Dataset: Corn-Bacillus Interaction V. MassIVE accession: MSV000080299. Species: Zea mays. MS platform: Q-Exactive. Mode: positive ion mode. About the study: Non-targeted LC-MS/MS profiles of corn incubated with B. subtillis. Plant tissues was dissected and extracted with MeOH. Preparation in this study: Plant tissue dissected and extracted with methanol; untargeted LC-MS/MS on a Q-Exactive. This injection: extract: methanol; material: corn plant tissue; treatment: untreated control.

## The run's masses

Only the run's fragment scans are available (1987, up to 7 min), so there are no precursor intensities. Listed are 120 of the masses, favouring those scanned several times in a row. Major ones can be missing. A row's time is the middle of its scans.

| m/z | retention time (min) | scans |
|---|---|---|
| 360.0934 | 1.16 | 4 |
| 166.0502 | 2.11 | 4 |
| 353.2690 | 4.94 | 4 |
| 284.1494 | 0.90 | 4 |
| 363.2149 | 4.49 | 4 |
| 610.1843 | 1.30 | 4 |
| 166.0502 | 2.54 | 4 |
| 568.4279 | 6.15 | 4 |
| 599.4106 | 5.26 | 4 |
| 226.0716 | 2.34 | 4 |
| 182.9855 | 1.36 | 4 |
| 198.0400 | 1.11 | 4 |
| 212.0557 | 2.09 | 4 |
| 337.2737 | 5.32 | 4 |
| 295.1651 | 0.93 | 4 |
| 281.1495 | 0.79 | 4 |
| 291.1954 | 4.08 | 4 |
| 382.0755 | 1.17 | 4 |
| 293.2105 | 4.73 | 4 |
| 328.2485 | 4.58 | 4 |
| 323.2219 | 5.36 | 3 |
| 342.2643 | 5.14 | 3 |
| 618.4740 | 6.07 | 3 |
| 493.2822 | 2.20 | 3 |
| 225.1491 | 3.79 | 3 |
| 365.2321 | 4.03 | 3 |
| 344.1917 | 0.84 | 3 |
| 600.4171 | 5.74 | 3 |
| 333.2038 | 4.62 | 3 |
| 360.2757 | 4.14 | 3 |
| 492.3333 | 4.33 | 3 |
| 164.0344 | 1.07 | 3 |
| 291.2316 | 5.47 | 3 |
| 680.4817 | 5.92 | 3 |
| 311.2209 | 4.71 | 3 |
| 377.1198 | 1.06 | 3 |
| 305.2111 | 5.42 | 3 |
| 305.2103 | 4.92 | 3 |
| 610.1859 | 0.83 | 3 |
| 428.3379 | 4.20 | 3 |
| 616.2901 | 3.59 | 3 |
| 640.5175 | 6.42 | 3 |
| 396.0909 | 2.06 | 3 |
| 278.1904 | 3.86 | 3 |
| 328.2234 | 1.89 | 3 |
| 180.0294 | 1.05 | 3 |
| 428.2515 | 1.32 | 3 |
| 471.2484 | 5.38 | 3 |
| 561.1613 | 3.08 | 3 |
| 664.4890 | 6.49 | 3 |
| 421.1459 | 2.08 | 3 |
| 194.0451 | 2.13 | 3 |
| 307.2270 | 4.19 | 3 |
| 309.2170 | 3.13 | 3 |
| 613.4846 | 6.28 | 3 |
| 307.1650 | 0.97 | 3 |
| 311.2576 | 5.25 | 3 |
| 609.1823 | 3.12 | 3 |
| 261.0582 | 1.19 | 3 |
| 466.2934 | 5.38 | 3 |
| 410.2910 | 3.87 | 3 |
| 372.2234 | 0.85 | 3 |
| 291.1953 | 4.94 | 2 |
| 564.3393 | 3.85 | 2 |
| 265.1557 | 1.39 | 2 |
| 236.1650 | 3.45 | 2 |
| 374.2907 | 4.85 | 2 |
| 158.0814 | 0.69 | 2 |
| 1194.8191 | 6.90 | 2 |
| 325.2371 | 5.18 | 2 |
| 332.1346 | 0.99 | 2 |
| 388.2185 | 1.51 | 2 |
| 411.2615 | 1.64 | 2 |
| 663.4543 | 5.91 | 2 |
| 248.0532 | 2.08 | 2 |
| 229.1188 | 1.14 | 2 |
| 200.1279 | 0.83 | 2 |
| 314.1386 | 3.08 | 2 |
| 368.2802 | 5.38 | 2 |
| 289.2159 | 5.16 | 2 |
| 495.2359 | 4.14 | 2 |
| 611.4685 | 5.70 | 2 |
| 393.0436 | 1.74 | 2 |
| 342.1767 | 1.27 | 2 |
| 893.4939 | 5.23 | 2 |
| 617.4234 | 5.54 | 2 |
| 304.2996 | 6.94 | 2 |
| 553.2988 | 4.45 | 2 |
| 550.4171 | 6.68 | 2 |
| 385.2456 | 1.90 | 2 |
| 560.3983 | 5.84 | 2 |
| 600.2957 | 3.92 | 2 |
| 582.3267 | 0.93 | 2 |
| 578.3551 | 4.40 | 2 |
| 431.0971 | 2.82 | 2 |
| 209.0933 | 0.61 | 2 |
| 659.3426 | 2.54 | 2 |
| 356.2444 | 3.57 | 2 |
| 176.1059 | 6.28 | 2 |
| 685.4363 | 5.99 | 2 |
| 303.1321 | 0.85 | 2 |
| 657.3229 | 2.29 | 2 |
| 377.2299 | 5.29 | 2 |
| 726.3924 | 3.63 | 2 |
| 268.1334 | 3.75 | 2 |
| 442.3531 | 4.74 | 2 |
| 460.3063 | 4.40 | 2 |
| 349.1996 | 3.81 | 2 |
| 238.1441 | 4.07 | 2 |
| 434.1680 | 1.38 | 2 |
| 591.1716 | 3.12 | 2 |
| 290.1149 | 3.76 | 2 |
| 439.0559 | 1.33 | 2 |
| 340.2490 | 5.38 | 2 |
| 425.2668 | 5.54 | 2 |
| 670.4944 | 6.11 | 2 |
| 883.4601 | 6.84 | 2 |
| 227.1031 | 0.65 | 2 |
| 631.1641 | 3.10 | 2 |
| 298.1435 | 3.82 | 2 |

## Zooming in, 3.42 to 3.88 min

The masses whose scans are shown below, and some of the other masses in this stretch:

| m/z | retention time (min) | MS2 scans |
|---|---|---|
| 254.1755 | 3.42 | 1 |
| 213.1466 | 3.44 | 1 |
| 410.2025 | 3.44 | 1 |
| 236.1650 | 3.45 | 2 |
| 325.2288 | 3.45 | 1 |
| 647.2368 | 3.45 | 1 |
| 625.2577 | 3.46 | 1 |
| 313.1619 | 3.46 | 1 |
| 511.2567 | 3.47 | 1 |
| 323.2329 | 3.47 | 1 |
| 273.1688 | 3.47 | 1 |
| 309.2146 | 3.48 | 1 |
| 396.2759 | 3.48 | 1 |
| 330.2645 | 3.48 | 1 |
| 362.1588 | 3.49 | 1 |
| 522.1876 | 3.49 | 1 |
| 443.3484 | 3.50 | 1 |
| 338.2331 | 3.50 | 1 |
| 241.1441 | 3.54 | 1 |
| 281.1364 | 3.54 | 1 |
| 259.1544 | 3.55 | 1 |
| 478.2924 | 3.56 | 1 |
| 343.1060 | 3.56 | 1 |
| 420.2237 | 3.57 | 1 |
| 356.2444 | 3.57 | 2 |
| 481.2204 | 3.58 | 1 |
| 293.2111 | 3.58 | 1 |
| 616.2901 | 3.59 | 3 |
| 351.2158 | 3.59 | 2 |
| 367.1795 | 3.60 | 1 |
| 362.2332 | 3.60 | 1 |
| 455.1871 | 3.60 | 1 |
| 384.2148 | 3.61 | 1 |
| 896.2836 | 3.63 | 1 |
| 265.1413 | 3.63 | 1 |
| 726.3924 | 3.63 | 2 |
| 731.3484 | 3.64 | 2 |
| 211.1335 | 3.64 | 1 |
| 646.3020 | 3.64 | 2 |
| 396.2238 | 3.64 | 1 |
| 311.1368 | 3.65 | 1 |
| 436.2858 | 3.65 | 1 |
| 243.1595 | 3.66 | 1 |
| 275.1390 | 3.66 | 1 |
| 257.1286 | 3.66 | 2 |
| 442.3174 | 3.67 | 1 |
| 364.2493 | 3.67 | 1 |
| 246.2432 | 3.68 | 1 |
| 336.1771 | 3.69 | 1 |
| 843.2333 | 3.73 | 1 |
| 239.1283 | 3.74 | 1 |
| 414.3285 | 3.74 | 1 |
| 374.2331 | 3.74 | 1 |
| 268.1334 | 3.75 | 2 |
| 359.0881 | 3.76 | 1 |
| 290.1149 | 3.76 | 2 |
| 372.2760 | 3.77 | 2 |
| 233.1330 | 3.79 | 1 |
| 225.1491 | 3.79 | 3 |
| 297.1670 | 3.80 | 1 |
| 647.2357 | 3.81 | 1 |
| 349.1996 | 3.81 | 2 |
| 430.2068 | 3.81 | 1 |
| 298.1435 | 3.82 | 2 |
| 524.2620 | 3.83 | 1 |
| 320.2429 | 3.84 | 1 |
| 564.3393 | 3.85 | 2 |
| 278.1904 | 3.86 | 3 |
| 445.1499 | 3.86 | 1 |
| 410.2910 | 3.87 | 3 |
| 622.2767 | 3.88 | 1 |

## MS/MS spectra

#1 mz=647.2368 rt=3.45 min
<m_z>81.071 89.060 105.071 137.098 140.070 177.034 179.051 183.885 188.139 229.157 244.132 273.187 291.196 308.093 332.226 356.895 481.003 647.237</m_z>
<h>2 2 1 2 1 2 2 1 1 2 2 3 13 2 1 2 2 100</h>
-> C36H36N2NaO8+; most likely C36H36N2O8 as [M+Na]+. No structure assigned. This ion alone may not settle the call. Estimated probability 0.91.
Annotated peaks:
- 81.071 C6H9+
- 140.070 C7H10NO2+
- 229.157 C14H22NaO+
- 291.196 C18H27O3+
- 308.093 C18H14NO4+
- 647.237 C36H36N2NaO8+ (precursor)

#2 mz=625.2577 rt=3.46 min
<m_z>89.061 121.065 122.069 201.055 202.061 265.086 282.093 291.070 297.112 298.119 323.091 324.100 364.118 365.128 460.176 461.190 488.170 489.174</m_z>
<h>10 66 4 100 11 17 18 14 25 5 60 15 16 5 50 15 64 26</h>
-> [M+H]+ of C36H36N2O8; a weak lead is Cannabisin D, COc1cc(C2c3cc(O)c(OC)cc3C=C(C(=O)NCCc3ccc(O)cc3)C2C(=O)NCCc2ccc(O)cc2)ccc1O or something close to it. Estimated probability 0.51.
Ranked candidates for C36H36N2O8 [M+H]+:
- Cannabisin D, COc1cc(C2c3cc(O)c(OC)cc3C=C(C(=O)NCCc3ccc(O)cc3)C2C(=O)NCCc2ccc(O)cc2)ccc1O (32%)
- COc1cc(C2c3cc(O)c(OC)cc3C(=CC(=O)NCCc3ccc(O)cc3)C2C(=O)NCCc2ccc(O)cc2)ccc1O (8%)
- Grossamide or its isomer, COc1cc(C2Oc3c(OC)cc(C=CC(=O)NCCc4ccc(O)cc4)cc3C2C(=O)NCCc2ccc(O)cc2)ccc1O (6%)
- Heliotropamide, COc1cc(C=C2C(=O)N(CCc3ccc(O)cc3)C(c3ccc(O)c(OC)c3)C2C(=O)NCCc2ccc(O)cc2)ccc1O (3%)
- COc1cc(C=C(C(=O)NCCc2ccc(O)cc2)C(=Cc2ccc(O)c(OC)c2)C(=O)NCCc2ccc(O)cc2)ccc1O (3%)
- other (48%)
Annotated peaks:
- 121.065 C8H9O+
- 201.055 C12H9O3+
- 265.086 C17H13O3+
- 282.093 C20H12NO+
- 297.112 C18H17O4+
- 323.091 C19H15O5+
- 364.118 C21H18NO5+
- 365.128 C24H17N2O2+
- 460.176 C27H26NO6+ (C9H11NO2 lost)
- 488.170 C28H26NO7+ (C8H11NO lost)

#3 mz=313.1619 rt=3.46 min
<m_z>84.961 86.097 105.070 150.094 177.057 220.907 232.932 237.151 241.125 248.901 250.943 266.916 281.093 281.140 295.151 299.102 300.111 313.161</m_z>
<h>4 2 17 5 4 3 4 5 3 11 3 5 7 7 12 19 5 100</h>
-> Precursor loses H2O to 295.151. Low-mass fragments fit 105.070 C8H9+, 86.097 C5H12N+.

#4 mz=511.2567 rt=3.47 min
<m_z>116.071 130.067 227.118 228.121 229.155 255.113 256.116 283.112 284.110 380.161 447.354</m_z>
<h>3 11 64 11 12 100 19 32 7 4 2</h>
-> C27H35N4O6+; most likely C27H34N4O6 as [M+H]+. No structure assigned. Estimated probability 0.96.
Annotated peaks:
- 227.118 C14H15N2O+
- 229.155 C11H21N2O3+
- 255.113 C15H15N2O2+
- 380.161 C21H22N3O4+ (C6H13NO2 lost)

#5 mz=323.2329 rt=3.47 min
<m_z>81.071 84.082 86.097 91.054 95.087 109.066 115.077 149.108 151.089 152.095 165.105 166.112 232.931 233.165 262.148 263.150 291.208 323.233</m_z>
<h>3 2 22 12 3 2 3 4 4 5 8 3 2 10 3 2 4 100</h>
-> Best ion formula, uncertain: C18H31N2O3+. Estimated probability 0.59.
Annotated peaks:
- 81.071 C6H9+
- 84.082 C5H10N+
- 86.097 C5H12N+
- 91.054 C7H7+
- 95.087 C7H11+
- 149.108 C9H13N2+ (C9H18O3 lost)
- 152.095 C8H12N2O+•
- 233.165 C14H21N2O+ (C4H10O2 lost)
- 291.208 C17H27N2O2+ (CH4O lost)
- 323.233 C18H31N2O3+ (precursor)

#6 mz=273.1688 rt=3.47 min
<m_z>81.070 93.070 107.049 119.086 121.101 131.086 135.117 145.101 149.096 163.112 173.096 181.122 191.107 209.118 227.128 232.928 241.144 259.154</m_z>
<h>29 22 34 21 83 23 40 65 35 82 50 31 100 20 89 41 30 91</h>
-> C14H25O5+; most likely C14H24O5 as [M+H]+. No structure assigned. Estimated probability 0.81.
Annotated peaks:
- 81.070 C6H9+ (C8H16O5 lost)
- 93.070 C7H9+ (C7H16O5 lost)
- 107.049 C7H7O+
- 119.086 C9H11+
- 131.086 C10H11+
- 135.117 C10H15+ (C4H10O5 lost)
- 145.101 C11H13+
- 149.096 C10H13O+
- 163.112 C11H15O+
- 173.096 C12H13O+
- 181.122 C11H17O2+ (C3H8O3 lost)
- 191.107 C12H15O2+
- 209.118 C12H17O3+
- 227.128 C12H19O4+ (C2H6O lost)
- 241.144 C13H21O4+ (CH4O lost)
- 259.154 C13H23O5+ (CH2 lost)

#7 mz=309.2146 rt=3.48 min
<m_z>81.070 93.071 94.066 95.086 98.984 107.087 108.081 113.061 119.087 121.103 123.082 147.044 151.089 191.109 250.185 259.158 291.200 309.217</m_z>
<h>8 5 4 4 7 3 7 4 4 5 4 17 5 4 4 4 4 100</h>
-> Low-mass fragments fit 108.081 C7H10N+, 107.087 C8H11+, 95.086 C7H11+, 94.066 C6H8N+, 93.071 C7H9+, 81.070 C6H9+.

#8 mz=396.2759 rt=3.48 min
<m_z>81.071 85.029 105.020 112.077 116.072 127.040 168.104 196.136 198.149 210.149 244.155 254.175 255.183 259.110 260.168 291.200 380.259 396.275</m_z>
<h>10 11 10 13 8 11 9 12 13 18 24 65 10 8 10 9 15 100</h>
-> Best ion formula, uncertain: C22H38NO5+. Estimated probability 0.75.
Ranked candidates for C22H34O5 [M+NH4]+:
- Pleuromutilin, C=CC1(C)CC(OC(=O)CO)C2(C)C(C)CCC3(CCC(=O)C32)C(C)C1O (10%)
- other (90%)
Annotated peaks:
- 85.029 C4H5O2+
- 198.149 C11H20NO2+ (C11H18O3 lost)
- 210.149 C12H20NO2+ (C10H18O3 lost)
- 244.155 C12H22NO4+ (C10H16O lost)
- 254.175 C14H24NO3+ (C8H14O2 lost)
- 291.200 C21H25N+•
- 396.275 C22H38NO5+ (precursor)

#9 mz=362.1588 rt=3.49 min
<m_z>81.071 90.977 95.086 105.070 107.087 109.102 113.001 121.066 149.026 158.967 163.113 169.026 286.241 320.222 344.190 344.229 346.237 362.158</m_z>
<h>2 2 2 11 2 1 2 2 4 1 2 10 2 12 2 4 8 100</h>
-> Low-mass fragments fit 109.102 C8H13+, 107.087 C8H11+, 105.070 C8H9+, 95.086 C7H11+, 81.071 C6H9+.

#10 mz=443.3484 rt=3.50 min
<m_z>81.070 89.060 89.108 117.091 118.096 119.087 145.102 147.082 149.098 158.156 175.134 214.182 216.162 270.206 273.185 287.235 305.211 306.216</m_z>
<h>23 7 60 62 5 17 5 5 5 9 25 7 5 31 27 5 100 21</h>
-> Formula candidates: C24H47N2O5+ 0.68. Assuming C24H47N2O5+: fragment formulas: 287.235 C15H31N2O3+, 270.206 C15H28NO3+, 175.134 C9H19O3+, 117.091 C6H13O2+, 89.108 C4H13N2+, 81.070 C6H9+.

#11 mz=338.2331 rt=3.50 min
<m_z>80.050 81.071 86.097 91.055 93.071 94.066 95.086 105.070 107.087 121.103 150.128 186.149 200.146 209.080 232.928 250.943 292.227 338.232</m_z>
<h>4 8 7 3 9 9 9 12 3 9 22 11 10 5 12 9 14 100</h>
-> Ion formula C19H32NO4+; adduct and structure open. Estimated probability 0.98.
Annotated peaks:
- 80.050 C5H6N+
- 81.071 C6H9+
- 86.097 C5H12N+
- 91.055 C7H7+
- 93.071 C7H9+
- 94.066 C6H8N+
- 95.086 C7H11+
- 105.070 C8H9+
- 107.087 C8H11+
- 150.128 C10H16N+ (C9H16O4 lost)
- 186.149 C10H20NO2+ (C9H12O2 lost)
- 209.080 C11H13O4+ (C8H19N lost)
- 292.227 C18H30NO2+ (CH2O2 lost)
- 338.232 C19H32NO4+ (precursor)

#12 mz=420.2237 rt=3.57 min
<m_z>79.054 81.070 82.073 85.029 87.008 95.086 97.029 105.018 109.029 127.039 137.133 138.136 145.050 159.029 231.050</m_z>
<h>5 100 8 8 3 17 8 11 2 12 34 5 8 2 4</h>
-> C19H34NO9+; most likely C19H30O9 as [M+NH4]+. No structure assigned. Estimated probability 0.98.
Ranked candidates for C19H30O9 [M+NH4]+:
- C=CC(C)(CCC=C(C)C)OC1OC(COC(=O)CC(=O)O)C(O)C(O)C1O (44%)
- CC(C)=CCCC(C)=CCOC1OC(COC(=O)CC(=O)O)C(O)C(O)C1O (33%)
- other (23%)
Annotated peaks:
- 79.054 C6H7+
- 81.070 C6H9+
- 85.029 C4H5O2+
- 95.086 C7H11+
- 97.029 C5H5O2+
- 105.018 C3H5O4+
- 127.039 C6H7O3+
- 137.133 C10H17+
- 145.050 C6H9O4+
- 231.050 C9H11O7+ (C10H23NO2 lost)

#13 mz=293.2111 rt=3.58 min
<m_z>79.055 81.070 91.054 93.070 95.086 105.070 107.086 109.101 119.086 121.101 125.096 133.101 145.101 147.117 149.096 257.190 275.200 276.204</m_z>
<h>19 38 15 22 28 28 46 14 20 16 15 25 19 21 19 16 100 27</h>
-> Ion formula C18H29O3+; adduct and structure open. Estimated probability 1.00.
Annotated peaks:
- 79.055 C6H7+
- 81.070 C6H9+
- 91.054 C7H7+
- 93.070 C7H9+
- 95.086 C7H11+ (C11H18O3 lost)
- 105.070 C8H9+ (C10H20O3 lost)
- 107.086 C8H11+ (C10H18O3 lost)
- 109.101 C8H13+ (C10H16O3 lost)
- 119.086 C9H11+ (C9H18O3 lost)
- 125.096 C8H13O+ (C10H16O2 lost)
- 133.101 C10H13+ (C8H16O3 lost)
- 145.101 C11H13+ (C7H16O3 lost)
- 147.117 C11H15+ (C7H14O3 lost)
- 149.096 C10H13O+ (C8H16O2 lost)
- 257.190 C18H25O+ (2 H2O lost)
- 275.200 C18H27O2+ (H2O lost)

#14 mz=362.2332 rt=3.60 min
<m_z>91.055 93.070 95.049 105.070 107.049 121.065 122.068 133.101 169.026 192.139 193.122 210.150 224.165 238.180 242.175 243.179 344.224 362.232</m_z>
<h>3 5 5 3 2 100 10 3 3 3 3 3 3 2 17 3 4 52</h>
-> C21H32NO4+; most likely C21H31NO4 as [M+H]+. No structure assigned. Estimated probability 0.73.
Annotated peaks:
- 93.070 C7H9+
- 95.049 C6H7O+
- 121.065 C8H9O+
- 242.175 C13H24NO3+ (C8H8O lost)
- 344.224 C21H30NO3+ (H2O lost)
- 362.232 C21H32NO4+ (precursor)

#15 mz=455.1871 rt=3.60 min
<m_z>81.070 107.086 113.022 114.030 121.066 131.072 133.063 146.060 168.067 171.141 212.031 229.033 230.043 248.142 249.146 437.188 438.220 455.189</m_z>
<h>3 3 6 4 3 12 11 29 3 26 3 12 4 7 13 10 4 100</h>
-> Low-mass fragments fit 107.086 C8H11+, 81.070 C6H9+.

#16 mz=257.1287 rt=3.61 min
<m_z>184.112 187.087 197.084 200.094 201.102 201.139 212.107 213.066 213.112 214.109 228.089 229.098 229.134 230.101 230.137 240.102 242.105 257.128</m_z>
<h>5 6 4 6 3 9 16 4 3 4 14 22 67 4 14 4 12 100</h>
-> Ion formula C15H17N2O2+; adduct and structure open. Estimated probability 1.00.
Annotated peaks:
- 184.112 C13H14N+ (C2H3NO2 lost)
- 187.087 C11H11N2O+ (C4H6O lost)
- 201.102 C12H13N2O+ (C3H4O lost)
- 201.139 C13H17N2+ (C2O2 lost)
- 212.107 C14H14NO+ (CH3NO lost)
- 213.066 C12H9N2O2+ (C3H8 lost)
- 228.089 C13H12N2O2+•
- 229.098 C13H13N2O2+ (C2H4 lost)
- 229.134 C14H17N2O+ (CO lost)
- 240.102 C15H14NO2+ (NH3 lost)
- 242.105 C14H14N2O2+•
- 257.128 C15H17N2O2+ (precursor)

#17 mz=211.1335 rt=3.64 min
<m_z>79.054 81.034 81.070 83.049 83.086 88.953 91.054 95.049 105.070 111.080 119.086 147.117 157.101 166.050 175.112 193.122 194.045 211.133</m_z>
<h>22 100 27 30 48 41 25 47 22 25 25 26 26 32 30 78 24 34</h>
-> Ion formula C12H19O3+; adduct and structure open. Estimated probability 1.00.
Annotated peaks:
- 79.054 C6H7+ (C6H12O3 lost)
- 81.034 C5H5O+ (C7H14O2 lost)
- 81.070 C6H9+ (C6H10O3 lost)
- 83.049 C5H7O+ (C7H12O2 lost)
- 83.086 C6H11+ (C6H8O3 lost)
- 91.054 C7H7+ (C5H12O3 lost)
- 95.049 C6H7O+ (C6H12O2 lost)
- 105.070 C8H9+ (C4H10O3 lost)
- 111.080 C7H11O+ (C5H8O2 lost)
- 119.086 C9H11+ (C3H8O3 lost)
- 147.117 C11H15+ (CH2O2 + H2O lost)
- 157.101 C12H13+ (3 H2O lost)
- 175.112 C12H15O+ (2 H2O lost)
- 193.122 C12H17O2+ (H2O lost)
- 211.133 C12H19O3+ (precursor)

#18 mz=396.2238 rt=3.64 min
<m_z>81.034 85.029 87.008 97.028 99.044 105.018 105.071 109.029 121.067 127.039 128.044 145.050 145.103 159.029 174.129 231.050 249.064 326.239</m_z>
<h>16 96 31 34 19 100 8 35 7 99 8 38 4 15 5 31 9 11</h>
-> C17H34NO9+; most likely C17H30O9 as [M+NH4]+. No structure assigned. Estimated probability 0.98. Likely class: Fatty Acyls.
Ranked candidates for C17H30O9 [M+NH4]+:
- CCCCCCCCOC1OC(COC(=O)CC(=O)O)C(O)C(O)C1O (in silico) (17%)
- other (83%)
Annotated peaks:
- 81.034 C5H5O+
- 85.029 C4H5O2+
- 87.008 C3H3O3+
- 97.028 C5H5O2+
- 99.044 C5H7O2+
- 105.018 C3H5O4+
- 109.029 C6H5O2+
- 127.039 C6H7O3+
- 145.050 C6H9O4+
- 159.029 C6H7O5+
- 174.129 C12H16N+

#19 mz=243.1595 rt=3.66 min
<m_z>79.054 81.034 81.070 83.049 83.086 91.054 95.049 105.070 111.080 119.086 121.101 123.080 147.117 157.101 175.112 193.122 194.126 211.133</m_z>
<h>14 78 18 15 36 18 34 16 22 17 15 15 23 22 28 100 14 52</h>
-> C13H23O4+; most likely C13H22O4 as [M+H]+. No structure assigned. Estimated probability 0.96.
Annotated peaks:
- 79.054 C6H7+ (C7H16O4 lost)
- 81.034 C5H5O+ (C8H18O3 lost)
- 81.070 C6H9+ (C7H14O4 lost)
- 83.049 C5H7O+ (C8H16O3 lost)
- 83.086 C6H11+ (C7H12O4 lost)
- 91.054 C7H7+
- 95.049 C6H7O+ (C7H16O3 lost)
- 105.070 C8H9+
- 111.080 C7H11O+ (C6H12O3 lost)
- 119.086 C9H11+
- 123.080 C8H11O+ (C5H12O3 lost)
- 147.117 C11H15+
- 157.101 C12H13+
- 175.112 C12H15O+
- 193.122 C12H17O2+
- 211.133 C12H19O3+ (CH4O lost)

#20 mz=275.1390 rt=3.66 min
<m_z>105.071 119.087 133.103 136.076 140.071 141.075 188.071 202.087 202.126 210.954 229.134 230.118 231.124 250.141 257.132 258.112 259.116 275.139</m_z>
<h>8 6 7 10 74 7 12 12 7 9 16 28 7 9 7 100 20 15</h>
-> Ion formula C15H19N2O3+; adduct and structure open. Estimated probability 0.98.
Annotated peaks:
- 136.076 C8H10NO+ (C7H9NO2 lost)
- 140.071 C7H10NO2+ (C8H9NO lost)
- 188.071 C11H10NO2+ (C4H9NO lost)
- 202.087 C12H12NO2+ (C3H7NO lost)
- 229.134 C14H17N2O+ (CH2O2 lost)
- 230.118 C14H16NO2+ (CH3NO lost)
- 258.112 C15H16NO3+ (NH3 lost)
- 275.139 C15H19N2O3+ (precursor)

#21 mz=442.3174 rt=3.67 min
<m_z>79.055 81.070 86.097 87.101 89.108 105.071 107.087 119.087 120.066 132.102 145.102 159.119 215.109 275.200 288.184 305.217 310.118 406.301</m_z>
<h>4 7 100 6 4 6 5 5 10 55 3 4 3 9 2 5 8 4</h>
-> Low-mass fragments fit 120.066 C4H10NO3+, 86.097 C5H12N+, 81.070 C6H9+.

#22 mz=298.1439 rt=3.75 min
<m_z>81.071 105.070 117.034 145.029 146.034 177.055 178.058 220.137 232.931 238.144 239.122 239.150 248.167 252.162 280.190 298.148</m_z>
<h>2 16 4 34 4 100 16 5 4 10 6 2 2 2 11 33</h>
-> Ion formula C18H20NO3+; adduct and structure open. Estimated probability 1.00.
Annotated peaks:
- 105.070 C8H9+ (C10H11NO3 lost)
- 145.029 C9H5O2+ (C9H15NO lost)
- 177.055 C10H9O3+ (C8H11N lost)

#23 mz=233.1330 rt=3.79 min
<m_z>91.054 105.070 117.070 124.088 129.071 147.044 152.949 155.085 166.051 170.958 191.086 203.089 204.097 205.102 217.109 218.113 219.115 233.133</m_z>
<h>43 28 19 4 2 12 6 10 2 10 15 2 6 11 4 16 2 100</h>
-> Ion formula C18H17+; adduct and structure open. This scan alone may not settle the call. Estimated probability 0.98.
Annotated peaks:
- 91.054 C7H7+ (C11H10 lost)
- 105.070 C8H9+ (C10H8 lost)
- 117.070 C9H9+ (C9H8 lost)
- 129.071 C10H9+ (C8H8 lost)
- 155.085 C12H11+ (C6H6 lost)
- 191.086 C15H11+ (C3H6 lost)
- 205.102 C16H13+ (C2H4 lost)
- 233.133 C18H17+ (precursor)

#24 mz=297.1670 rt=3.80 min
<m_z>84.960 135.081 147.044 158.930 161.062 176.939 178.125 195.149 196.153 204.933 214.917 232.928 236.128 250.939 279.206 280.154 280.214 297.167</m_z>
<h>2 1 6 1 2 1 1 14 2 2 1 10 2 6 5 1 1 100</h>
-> Likely inorganic or metal-containing ion. This scan alone may not settle the call. Estimated probability 0.78.

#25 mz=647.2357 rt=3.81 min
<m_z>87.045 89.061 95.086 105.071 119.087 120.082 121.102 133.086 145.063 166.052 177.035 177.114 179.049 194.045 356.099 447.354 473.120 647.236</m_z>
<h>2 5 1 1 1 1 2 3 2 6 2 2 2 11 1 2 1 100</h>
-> [M+Na]+ of C36H36N2O8; probably Grossamide or its isomer, COc1cc(C2Oc3c(OC)cc(C=CC(=O)NCCc4ccc(O)cc4)cc3C2C(=O)NCCc2ccc(O)cc2)ccc1O or a near isomer. Estimated probability 0.84. Likely class: 2-arylbenzofuran flavonoids. This ion alone may not settle the call.
Annotated peaks:
- 87.045 C4H7O2+
- 95.086 C7H11+
- 105.071 C8H9+
- 120.082 C8H10N+
- 145.063 C8H10NaO+
- 166.052 C11H6N2+•
- 179.049 C13H7O+
- 194.045 C9H8NO4+
- 473.120 C25H22NaO8+ (C11H14N2 lost)
- 647.236 C36H36N2NaO8+ (precursor)

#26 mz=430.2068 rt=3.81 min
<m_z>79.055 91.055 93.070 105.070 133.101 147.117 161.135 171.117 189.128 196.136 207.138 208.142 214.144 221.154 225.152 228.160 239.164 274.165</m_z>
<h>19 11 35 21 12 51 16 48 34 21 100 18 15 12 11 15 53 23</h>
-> Best ion formula, uncertain: C20H32NO9+. Estimated probability 0.83.
Annotated peaks:
- 79.055 C6H7+
- 91.055 C7H7+
- 93.070 C7H9+
- 105.070 C8H9+
- 133.101 C10H13+
- 147.117 C11H15+
- 171.117 C13H15+
- 189.128 C13H17O+
- 207.138 C13H19O2+
- 214.144 C11H20NO3+
- 221.154 C14H21O2+
- 225.152 C16H19N+•
- 228.160 C12H22NO3+
- 239.164 C14H23O3+ (C6H9NO6 lost)
- 274.165 C13H24NO5+ (C7H8O4 lost)

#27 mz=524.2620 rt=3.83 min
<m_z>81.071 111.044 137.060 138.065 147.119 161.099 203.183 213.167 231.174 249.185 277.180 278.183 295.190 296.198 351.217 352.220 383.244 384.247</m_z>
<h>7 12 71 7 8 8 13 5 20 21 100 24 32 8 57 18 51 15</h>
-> Precursor loses C2H8NO4P to 383.244. Low-mass fragments fit 81.071 C6H9+.

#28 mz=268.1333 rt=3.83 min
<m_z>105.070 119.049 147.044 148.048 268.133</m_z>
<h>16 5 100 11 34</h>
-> Ion formula C17H18NO2+; adduct and structure open. Estimated probability 1.00.
Annotated peaks:
- 105.070 C8H9+ (C9H9NO2 lost)
- 119.049 C8H7O+ (C9H11NO lost)
- 147.044 C9H7O2+ (C8H11N lost)
- 268.133 C17H18NO2+ (precursor)

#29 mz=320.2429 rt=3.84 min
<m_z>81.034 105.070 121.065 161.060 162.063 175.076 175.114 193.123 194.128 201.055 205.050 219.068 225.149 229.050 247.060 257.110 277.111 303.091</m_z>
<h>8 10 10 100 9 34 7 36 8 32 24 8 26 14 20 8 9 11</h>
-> Low-mass fragments fit 105.070 C8H9+, 81.034 C5H5O+.

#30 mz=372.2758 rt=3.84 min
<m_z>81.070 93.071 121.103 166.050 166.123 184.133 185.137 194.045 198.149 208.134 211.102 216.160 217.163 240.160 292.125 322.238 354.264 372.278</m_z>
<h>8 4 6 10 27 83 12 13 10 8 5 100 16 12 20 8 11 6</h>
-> Best ion formula, uncertain: C20H38NO5+. This scan alone may not settle the call. Estimated probability 0.69.
Annotated peaks:
- 81.070 C6H9+
- 166.050 C8H8NO3+
- 166.123 C10H16NO+
- 184.133 C10H18NO2+ (C10H20O3 lost)
- 198.149 C11H20NO2+ (C9H18O3 lost)
- 216.160 C11H22NO3+ (C9H16O2 lost)
- 240.160 C13H22NO3+ (C7H16O2 lost)
- 322.238 C19H32NO3+
- 354.264 C20H36NO4+ (H2O lost)
- 372.278 C20H38NO5+ (precursor)

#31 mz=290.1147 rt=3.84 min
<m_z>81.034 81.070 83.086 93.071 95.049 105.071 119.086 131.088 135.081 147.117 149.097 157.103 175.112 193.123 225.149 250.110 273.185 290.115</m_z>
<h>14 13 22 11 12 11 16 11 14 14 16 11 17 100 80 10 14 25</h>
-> Ion formula C17H17NNaO2+; adduct and structure open. This ion alone may not settle the call.

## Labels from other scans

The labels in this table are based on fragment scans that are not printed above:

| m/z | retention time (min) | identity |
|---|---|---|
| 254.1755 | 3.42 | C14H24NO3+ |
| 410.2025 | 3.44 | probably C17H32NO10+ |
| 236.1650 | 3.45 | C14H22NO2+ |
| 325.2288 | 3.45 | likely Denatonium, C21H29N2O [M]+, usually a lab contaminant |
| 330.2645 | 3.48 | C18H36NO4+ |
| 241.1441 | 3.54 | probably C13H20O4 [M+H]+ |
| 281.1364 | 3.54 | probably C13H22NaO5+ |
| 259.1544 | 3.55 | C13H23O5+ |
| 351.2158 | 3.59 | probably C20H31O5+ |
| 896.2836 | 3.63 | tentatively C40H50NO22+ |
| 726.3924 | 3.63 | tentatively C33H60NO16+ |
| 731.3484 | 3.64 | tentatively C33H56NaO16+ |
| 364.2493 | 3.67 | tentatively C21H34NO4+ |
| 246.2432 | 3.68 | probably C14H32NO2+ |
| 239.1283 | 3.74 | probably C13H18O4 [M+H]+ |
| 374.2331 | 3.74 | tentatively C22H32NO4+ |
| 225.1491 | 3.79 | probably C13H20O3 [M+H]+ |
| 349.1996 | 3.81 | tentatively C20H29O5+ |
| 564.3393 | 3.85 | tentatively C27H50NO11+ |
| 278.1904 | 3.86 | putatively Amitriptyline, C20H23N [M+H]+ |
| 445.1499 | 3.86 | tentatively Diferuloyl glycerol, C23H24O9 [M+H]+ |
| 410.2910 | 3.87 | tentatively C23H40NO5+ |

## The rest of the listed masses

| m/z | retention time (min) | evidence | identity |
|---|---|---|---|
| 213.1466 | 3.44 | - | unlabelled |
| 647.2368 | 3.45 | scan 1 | probably C36H36N2O8 [M+Na]+ |
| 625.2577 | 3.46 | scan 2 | tentatively Cannabisin D or an isomer, C36H36N2O8 [M+H]+ |
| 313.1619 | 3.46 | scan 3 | unlabelled |
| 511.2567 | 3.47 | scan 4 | probably C27H34N4O6 [M+H]+ |
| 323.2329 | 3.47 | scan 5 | tentatively C18H31N2O3+ |
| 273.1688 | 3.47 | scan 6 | probably C14H24O5 [M+H]+ |
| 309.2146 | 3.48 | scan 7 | unlabelled |
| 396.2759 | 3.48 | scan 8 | tentatively C22H38NO5+ |
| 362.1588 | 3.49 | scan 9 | unlabelled |
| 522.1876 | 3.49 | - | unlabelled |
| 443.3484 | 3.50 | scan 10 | unlabelled |
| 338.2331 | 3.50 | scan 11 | C19H32NO4+ |
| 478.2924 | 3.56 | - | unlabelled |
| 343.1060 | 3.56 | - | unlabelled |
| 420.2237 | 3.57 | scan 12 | probably C19H30O9 [M+NH4]+ |
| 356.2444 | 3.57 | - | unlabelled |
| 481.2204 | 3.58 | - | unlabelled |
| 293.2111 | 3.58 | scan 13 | C18H29O3+ |
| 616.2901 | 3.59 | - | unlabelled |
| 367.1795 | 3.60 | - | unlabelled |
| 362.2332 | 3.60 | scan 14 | probably C21H31NO4 [M+H]+ |
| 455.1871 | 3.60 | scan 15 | unlabelled |
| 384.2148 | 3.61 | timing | probably [M+Na]+ of the molecule that gives 362.2332 (C21H31NO4) |
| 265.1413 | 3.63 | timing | probably [M+Na]+ of the molecule that gives 243.1595 (C13H22O4) |
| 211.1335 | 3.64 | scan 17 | C12H19O3+ |
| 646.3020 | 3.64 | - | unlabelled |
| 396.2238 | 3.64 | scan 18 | probably C17H30O9 [M+NH4]+ |
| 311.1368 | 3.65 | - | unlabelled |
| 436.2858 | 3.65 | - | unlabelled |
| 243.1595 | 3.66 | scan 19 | probably C13H22O4 [M+H]+ |
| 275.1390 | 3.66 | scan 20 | C15H19N2O3+ |
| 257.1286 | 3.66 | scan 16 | C15H17N2O2+ |
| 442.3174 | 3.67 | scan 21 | unlabelled |
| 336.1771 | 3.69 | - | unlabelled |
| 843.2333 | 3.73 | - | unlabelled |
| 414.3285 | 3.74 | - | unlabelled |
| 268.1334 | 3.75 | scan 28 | C17H18NO2+ |
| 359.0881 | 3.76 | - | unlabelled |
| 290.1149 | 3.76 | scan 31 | probably C17H17NNaO2+ |
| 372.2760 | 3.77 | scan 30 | tentatively C20H38NO5+ |
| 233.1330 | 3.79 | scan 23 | probably C18H17+ |
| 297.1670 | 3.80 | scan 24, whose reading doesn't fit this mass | unlabelled |
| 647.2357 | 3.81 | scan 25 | likely Grossamide or its isomer, C36H36N2O8 [M+Na]+ |
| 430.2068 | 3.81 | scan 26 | tentatively C20H32NO9+ |
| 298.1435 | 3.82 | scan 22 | C18H20NO3+ |
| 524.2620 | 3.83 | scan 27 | unlabelled |
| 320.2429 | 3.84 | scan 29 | unlabelled |
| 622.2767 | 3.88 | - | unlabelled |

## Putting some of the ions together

- At 3.60 min, 2 masses probably come from one molecule, C21H31NO4: 362.2332 [M+H]+ and 384.2148 [M+Na]+.
- At 3.66 min, 2 masses probably come from one molecule, C13H22O4: 243.1595 [M+H]+ and 265.1413 [M+Na]+.